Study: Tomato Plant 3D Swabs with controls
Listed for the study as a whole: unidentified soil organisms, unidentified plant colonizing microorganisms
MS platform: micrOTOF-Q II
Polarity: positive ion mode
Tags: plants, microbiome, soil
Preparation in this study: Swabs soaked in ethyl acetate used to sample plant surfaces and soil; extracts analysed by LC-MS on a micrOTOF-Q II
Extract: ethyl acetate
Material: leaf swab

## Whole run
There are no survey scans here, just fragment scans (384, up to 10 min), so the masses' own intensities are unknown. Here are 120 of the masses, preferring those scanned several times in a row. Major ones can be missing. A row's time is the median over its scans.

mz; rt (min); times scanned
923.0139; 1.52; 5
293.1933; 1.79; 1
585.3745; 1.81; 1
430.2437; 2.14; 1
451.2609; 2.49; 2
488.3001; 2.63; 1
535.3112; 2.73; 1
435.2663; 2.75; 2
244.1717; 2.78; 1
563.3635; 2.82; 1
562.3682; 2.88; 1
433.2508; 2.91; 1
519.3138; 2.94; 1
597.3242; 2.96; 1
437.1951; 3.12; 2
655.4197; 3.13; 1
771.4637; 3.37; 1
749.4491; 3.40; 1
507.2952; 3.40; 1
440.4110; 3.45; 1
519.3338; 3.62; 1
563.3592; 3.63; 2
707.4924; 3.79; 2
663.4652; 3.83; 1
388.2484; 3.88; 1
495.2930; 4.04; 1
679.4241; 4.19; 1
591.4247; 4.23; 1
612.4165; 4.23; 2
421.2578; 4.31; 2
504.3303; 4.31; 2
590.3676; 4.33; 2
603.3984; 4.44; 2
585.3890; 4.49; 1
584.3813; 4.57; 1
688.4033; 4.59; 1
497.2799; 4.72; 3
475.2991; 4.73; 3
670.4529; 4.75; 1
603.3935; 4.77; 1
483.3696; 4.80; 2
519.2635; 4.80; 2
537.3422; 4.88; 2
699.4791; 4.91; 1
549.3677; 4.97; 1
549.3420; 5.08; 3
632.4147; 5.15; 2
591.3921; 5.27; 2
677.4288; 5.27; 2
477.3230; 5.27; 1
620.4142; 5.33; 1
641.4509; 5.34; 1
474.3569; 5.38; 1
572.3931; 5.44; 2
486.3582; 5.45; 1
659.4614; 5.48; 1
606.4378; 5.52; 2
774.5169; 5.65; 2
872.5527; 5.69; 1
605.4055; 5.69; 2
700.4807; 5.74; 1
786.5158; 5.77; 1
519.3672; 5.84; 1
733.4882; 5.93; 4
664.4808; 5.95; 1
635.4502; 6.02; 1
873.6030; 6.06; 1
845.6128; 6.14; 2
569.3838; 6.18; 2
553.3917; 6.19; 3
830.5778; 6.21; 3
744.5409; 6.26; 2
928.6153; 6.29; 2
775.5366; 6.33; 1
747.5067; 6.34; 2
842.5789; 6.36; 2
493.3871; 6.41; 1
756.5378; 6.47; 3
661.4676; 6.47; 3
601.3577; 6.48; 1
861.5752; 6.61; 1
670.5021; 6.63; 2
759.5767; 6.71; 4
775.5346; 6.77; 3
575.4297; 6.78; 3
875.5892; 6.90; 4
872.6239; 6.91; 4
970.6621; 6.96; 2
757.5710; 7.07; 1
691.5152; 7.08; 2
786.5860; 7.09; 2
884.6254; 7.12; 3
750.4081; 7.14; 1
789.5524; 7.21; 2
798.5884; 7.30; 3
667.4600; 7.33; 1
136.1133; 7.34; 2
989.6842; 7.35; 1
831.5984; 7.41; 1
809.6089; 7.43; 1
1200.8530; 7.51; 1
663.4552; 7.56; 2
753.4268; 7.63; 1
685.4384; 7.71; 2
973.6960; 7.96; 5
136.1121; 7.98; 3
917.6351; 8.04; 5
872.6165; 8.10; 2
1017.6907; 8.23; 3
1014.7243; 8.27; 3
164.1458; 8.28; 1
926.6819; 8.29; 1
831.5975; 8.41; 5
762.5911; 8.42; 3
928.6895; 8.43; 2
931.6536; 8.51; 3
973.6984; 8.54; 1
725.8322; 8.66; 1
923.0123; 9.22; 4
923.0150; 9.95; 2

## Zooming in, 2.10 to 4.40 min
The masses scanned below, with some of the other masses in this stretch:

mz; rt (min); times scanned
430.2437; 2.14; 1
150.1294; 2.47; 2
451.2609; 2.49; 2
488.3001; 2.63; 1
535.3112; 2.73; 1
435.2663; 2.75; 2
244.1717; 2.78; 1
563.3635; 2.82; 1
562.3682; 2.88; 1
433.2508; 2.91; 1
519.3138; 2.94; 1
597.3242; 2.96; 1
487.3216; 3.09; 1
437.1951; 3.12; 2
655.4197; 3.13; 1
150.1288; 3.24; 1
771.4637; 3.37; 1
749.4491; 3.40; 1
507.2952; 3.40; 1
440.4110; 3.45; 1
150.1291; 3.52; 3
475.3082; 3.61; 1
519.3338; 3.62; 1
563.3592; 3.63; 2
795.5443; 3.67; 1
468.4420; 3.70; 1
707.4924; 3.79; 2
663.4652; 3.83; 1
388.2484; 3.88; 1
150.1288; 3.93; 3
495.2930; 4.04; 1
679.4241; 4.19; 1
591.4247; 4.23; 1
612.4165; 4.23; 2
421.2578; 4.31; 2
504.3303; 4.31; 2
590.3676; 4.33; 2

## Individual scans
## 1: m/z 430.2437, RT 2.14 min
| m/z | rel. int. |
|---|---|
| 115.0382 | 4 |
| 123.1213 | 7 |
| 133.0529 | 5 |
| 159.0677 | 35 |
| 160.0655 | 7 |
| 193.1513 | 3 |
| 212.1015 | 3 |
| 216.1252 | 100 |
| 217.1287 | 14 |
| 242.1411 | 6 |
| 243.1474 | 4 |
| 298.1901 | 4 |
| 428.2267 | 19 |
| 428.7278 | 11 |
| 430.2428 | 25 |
Likely COC(=O)CCC(=O)OCCN1C(C)(C)CC(OC(=O)CCC(=O)OC)CC1(C)C (C21H35NO8, [M+H]+). Estimated probability 0.75.
Possible structures for C21H35NO8 [M+H]+ (probability):
COC(=O)CCC(=O)OCCN1C(C)(C)CC(OC(=O)CCC(=O)OC)CC1(C)C, p=75%
not listed, p=25%
Peak assignments:
430.2428 C21H36NO8+ (precursor)
298.1901 C12H28NO7+
242.1411 C12H20NO4+
216.1252 C10H18NO4+
159.0677 C7H11O4+ from *CCOC(=O)CCC(=O)OC

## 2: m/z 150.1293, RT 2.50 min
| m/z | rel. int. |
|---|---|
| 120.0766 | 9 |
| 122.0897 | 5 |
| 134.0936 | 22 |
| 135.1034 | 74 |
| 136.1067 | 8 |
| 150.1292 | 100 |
Tentative composition C10H16N+. This scan alone may not settle the call. Estimated probability 0.76.

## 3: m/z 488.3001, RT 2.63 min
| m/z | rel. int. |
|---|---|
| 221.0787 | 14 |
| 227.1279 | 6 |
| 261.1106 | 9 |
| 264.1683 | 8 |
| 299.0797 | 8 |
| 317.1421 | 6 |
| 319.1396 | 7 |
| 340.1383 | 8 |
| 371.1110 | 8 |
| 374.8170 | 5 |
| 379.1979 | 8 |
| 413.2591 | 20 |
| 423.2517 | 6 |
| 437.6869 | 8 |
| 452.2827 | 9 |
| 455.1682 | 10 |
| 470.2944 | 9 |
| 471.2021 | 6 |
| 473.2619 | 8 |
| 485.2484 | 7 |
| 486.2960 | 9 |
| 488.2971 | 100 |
Ion formula C26H43NNaO6+; adduct and structure open. This ion alone may not settle the call.

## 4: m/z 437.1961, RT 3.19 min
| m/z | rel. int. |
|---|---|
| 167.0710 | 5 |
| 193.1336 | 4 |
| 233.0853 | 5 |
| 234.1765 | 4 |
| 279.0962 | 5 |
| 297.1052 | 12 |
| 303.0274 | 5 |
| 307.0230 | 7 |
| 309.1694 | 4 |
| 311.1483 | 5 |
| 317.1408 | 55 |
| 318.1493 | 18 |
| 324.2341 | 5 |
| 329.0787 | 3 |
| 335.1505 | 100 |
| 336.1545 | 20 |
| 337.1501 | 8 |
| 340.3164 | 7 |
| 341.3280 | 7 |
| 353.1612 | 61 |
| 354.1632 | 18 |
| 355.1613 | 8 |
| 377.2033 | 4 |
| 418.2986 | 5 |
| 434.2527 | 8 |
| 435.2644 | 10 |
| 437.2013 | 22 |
Tentative composition C22H25N6O4+. Estimated probability 0.65.
Peak assignments:
353.1612 C19H21N4O3+ (C3H4N2O lost)
297.1052 C20H13N2O+
233.0853 C14H9N4+
193.1336 C11H17N2O+
167.0710 C9H11O3+

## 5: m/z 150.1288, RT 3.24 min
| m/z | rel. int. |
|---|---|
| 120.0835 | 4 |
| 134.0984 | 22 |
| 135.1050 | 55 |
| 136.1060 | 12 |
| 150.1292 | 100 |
Tentative composition C10H16N+. Estimated probability 0.90.
Peak assignments:
150.1292 C10H16N+ (precursor)
134.0984 C9H12N+ (CH4 lost)

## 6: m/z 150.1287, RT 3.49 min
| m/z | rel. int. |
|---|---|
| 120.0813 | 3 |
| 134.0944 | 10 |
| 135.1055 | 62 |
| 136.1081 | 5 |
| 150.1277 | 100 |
Tentative composition C10H16N+. Estimated probability 0.90.
Peak assignments:
150.1277 C10H16N+ (precursor)
120.0813 C8H10N+ (C2H6 lost)

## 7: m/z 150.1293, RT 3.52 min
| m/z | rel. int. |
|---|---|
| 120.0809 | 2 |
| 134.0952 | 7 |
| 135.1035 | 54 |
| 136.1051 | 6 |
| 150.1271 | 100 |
Tentative composition C10H16N+. Estimated probability 0.90.
Peak assignments:
150.1271 C10H16N+ (precursor)
134.0952 C9H12N+ (CH4 lost)

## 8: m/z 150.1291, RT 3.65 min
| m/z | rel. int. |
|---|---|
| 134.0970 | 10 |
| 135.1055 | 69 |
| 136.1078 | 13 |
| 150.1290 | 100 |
Ion formula C10H16N+; adduct and structure open. This scan alone may not settle the call. Estimated probability 0.91.
Peak assignments:
150.1290 C10H16N+ (precursor)
134.0970 C9H12N+ (CH4 lost)

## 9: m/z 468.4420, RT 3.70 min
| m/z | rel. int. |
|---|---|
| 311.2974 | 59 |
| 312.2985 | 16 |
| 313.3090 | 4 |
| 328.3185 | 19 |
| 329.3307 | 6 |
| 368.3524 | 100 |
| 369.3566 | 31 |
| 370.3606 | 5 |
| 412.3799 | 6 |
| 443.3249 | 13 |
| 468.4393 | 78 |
Tentatively CCCCCCCCCCCCCCCCCC(=O)OCCN1C(C)(C)CC(O)CC1(C)C or a related isomer (C29H57NO3, [M+H]+). Estimated probability 0.61. Class: Fatty Acyls.
Peak assignments:
468.4393 C29H58NO3+ (precursor)
412.3799 C25H50NO3+ (C4H8 lost)
368.3524 C23H46NO2+
311.2974 C20H39O2+

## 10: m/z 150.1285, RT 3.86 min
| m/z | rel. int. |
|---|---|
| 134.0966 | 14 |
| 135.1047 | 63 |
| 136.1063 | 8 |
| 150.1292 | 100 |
Tentative composition C10H16N+. Estimated probability 0.90.
Peak assignments:
150.1292 C10H16N+ (precursor)
134.0966 C9H12N+ (CH4 lost)

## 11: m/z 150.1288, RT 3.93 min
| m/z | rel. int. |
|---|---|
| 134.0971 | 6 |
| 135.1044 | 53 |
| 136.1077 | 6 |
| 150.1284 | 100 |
Tentative composition C10H16N+. Estimated probability 0.90.
Peak assignments:
150.1284 C10H16N+ (precursor)
134.0971 C9H12N+ (CH4 lost)

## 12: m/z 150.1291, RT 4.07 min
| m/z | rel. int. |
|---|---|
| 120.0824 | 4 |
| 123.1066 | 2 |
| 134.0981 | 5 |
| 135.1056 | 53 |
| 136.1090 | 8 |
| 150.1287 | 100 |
Tentative composition C10H16N+. Estimated probability 0.90.
Peak assignments:
150.1287 C10H16N+ (precursor)
134.0981 C9H12N+ (CH4 lost)
120.0824 C8H10N+ (C2H6 lost)

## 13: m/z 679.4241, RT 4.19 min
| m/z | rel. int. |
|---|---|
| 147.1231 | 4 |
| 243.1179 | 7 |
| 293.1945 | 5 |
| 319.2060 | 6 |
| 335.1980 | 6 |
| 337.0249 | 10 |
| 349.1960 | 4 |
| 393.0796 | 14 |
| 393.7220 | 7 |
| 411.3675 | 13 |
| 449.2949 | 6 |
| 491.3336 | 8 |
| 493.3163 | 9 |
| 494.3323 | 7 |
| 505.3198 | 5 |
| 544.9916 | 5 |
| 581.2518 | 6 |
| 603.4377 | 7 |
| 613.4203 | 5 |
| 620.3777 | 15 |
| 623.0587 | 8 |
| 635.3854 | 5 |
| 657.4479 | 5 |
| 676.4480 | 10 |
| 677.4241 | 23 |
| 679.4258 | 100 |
Tentative composition C39H60NaO8+. This ion alone may not settle the call.

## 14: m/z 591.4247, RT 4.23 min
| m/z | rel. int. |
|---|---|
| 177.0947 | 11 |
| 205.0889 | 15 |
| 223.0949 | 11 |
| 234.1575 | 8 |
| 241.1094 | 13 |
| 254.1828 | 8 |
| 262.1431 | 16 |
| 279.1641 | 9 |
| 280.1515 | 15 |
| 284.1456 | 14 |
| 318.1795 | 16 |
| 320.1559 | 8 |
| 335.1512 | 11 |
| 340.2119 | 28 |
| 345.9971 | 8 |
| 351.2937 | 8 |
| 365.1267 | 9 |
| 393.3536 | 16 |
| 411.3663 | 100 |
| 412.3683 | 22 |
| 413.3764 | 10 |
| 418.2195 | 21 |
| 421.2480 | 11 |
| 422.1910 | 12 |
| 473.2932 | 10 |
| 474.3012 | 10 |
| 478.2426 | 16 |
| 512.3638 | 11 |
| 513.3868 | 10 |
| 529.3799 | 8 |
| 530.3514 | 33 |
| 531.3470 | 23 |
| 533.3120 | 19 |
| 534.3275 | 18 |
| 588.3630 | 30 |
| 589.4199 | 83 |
Tentative composition C35H59O7+.

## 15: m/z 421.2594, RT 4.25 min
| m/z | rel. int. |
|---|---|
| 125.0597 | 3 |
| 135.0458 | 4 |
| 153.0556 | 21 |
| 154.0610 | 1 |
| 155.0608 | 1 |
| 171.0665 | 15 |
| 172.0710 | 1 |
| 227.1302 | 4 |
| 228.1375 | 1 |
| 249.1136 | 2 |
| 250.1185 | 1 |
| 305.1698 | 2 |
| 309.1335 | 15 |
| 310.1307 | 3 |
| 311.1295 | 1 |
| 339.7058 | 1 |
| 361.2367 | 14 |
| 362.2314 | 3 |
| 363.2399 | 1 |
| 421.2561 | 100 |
C22H38NaO6+; most likely C22H38O6 as [M+Na]+. No structure assigned. Estimated probability 0.75.
Peak assignments:
421.2561 C22H38NaO6+ (precursor)
361.2367 C20H34NaO4+ (C2H4O2 lost)
309.1335 C14H22NaO6+
249.1136 C12H18NaO4+
227.1302 C12H19O4+
171.0665 C8H11O4+
153.0556 C8H9O3+
135.0458 C8H7O2+

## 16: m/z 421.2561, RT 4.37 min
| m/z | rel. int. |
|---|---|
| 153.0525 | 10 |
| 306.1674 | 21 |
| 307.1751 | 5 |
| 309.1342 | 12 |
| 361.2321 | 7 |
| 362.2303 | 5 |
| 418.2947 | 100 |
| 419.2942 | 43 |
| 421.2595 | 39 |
Tentative composition C22H38NaO6+. This scan alone may not settle the call. Much of the strong signal is not assigned to this ion.

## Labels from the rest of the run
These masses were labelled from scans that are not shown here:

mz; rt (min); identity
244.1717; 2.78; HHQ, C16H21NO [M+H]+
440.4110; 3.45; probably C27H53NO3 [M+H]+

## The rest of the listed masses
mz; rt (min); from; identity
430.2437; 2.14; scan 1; likely COC(=O)CCC(=O)OCCN1C(C)(C)CC(OC(=O)CCC(=O)OC)CC1(C)C, C21H35NO8 [M+H]+, usually a lab contaminant
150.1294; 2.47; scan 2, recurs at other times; tentatively C10H16N+ (perhaps background, or a peak's tail)
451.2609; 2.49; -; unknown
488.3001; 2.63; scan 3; probably C26H43NNaO6+
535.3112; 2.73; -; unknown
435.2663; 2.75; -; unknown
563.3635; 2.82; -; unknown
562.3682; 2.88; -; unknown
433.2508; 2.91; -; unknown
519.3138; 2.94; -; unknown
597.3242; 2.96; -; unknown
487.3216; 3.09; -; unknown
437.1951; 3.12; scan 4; tentatively C22H25N6O4+
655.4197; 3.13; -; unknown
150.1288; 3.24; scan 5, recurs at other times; tentatively C10H16N+ (perhaps background, or a peak's tail)
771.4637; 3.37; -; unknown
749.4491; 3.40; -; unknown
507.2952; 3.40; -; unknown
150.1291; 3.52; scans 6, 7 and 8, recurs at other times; tentatively C10H16N+ (perhaps background, or a peak's tail)
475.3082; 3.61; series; likely a PEG-type polymer or detergent, one of a series with steps of C2H4O
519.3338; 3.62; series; likely a PEG-type polymer or detergent, one of a series with steps of C2H4O
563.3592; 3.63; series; likely a PEG-type polymer or detergent, one of a series with steps of C2H4O
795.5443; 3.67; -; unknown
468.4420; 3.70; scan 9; tentatively CCCCCCCCCCCCCCCCCC(=O)OCCN1C(C)(C)CC(O)CC1(C)C or an isomer, C29H57NO3 [M+H]+, usually a lab contaminant
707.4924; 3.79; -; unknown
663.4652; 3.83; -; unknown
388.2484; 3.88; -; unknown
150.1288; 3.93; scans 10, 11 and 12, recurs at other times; tentatively C10H16N+ (perhaps background, or a peak's tail)
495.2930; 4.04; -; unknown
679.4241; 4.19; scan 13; tentatively C39H60NaO8+
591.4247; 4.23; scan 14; tentatively C35H59O7+
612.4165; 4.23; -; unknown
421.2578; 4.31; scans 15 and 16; probably C22H38O6 [M+Na]+
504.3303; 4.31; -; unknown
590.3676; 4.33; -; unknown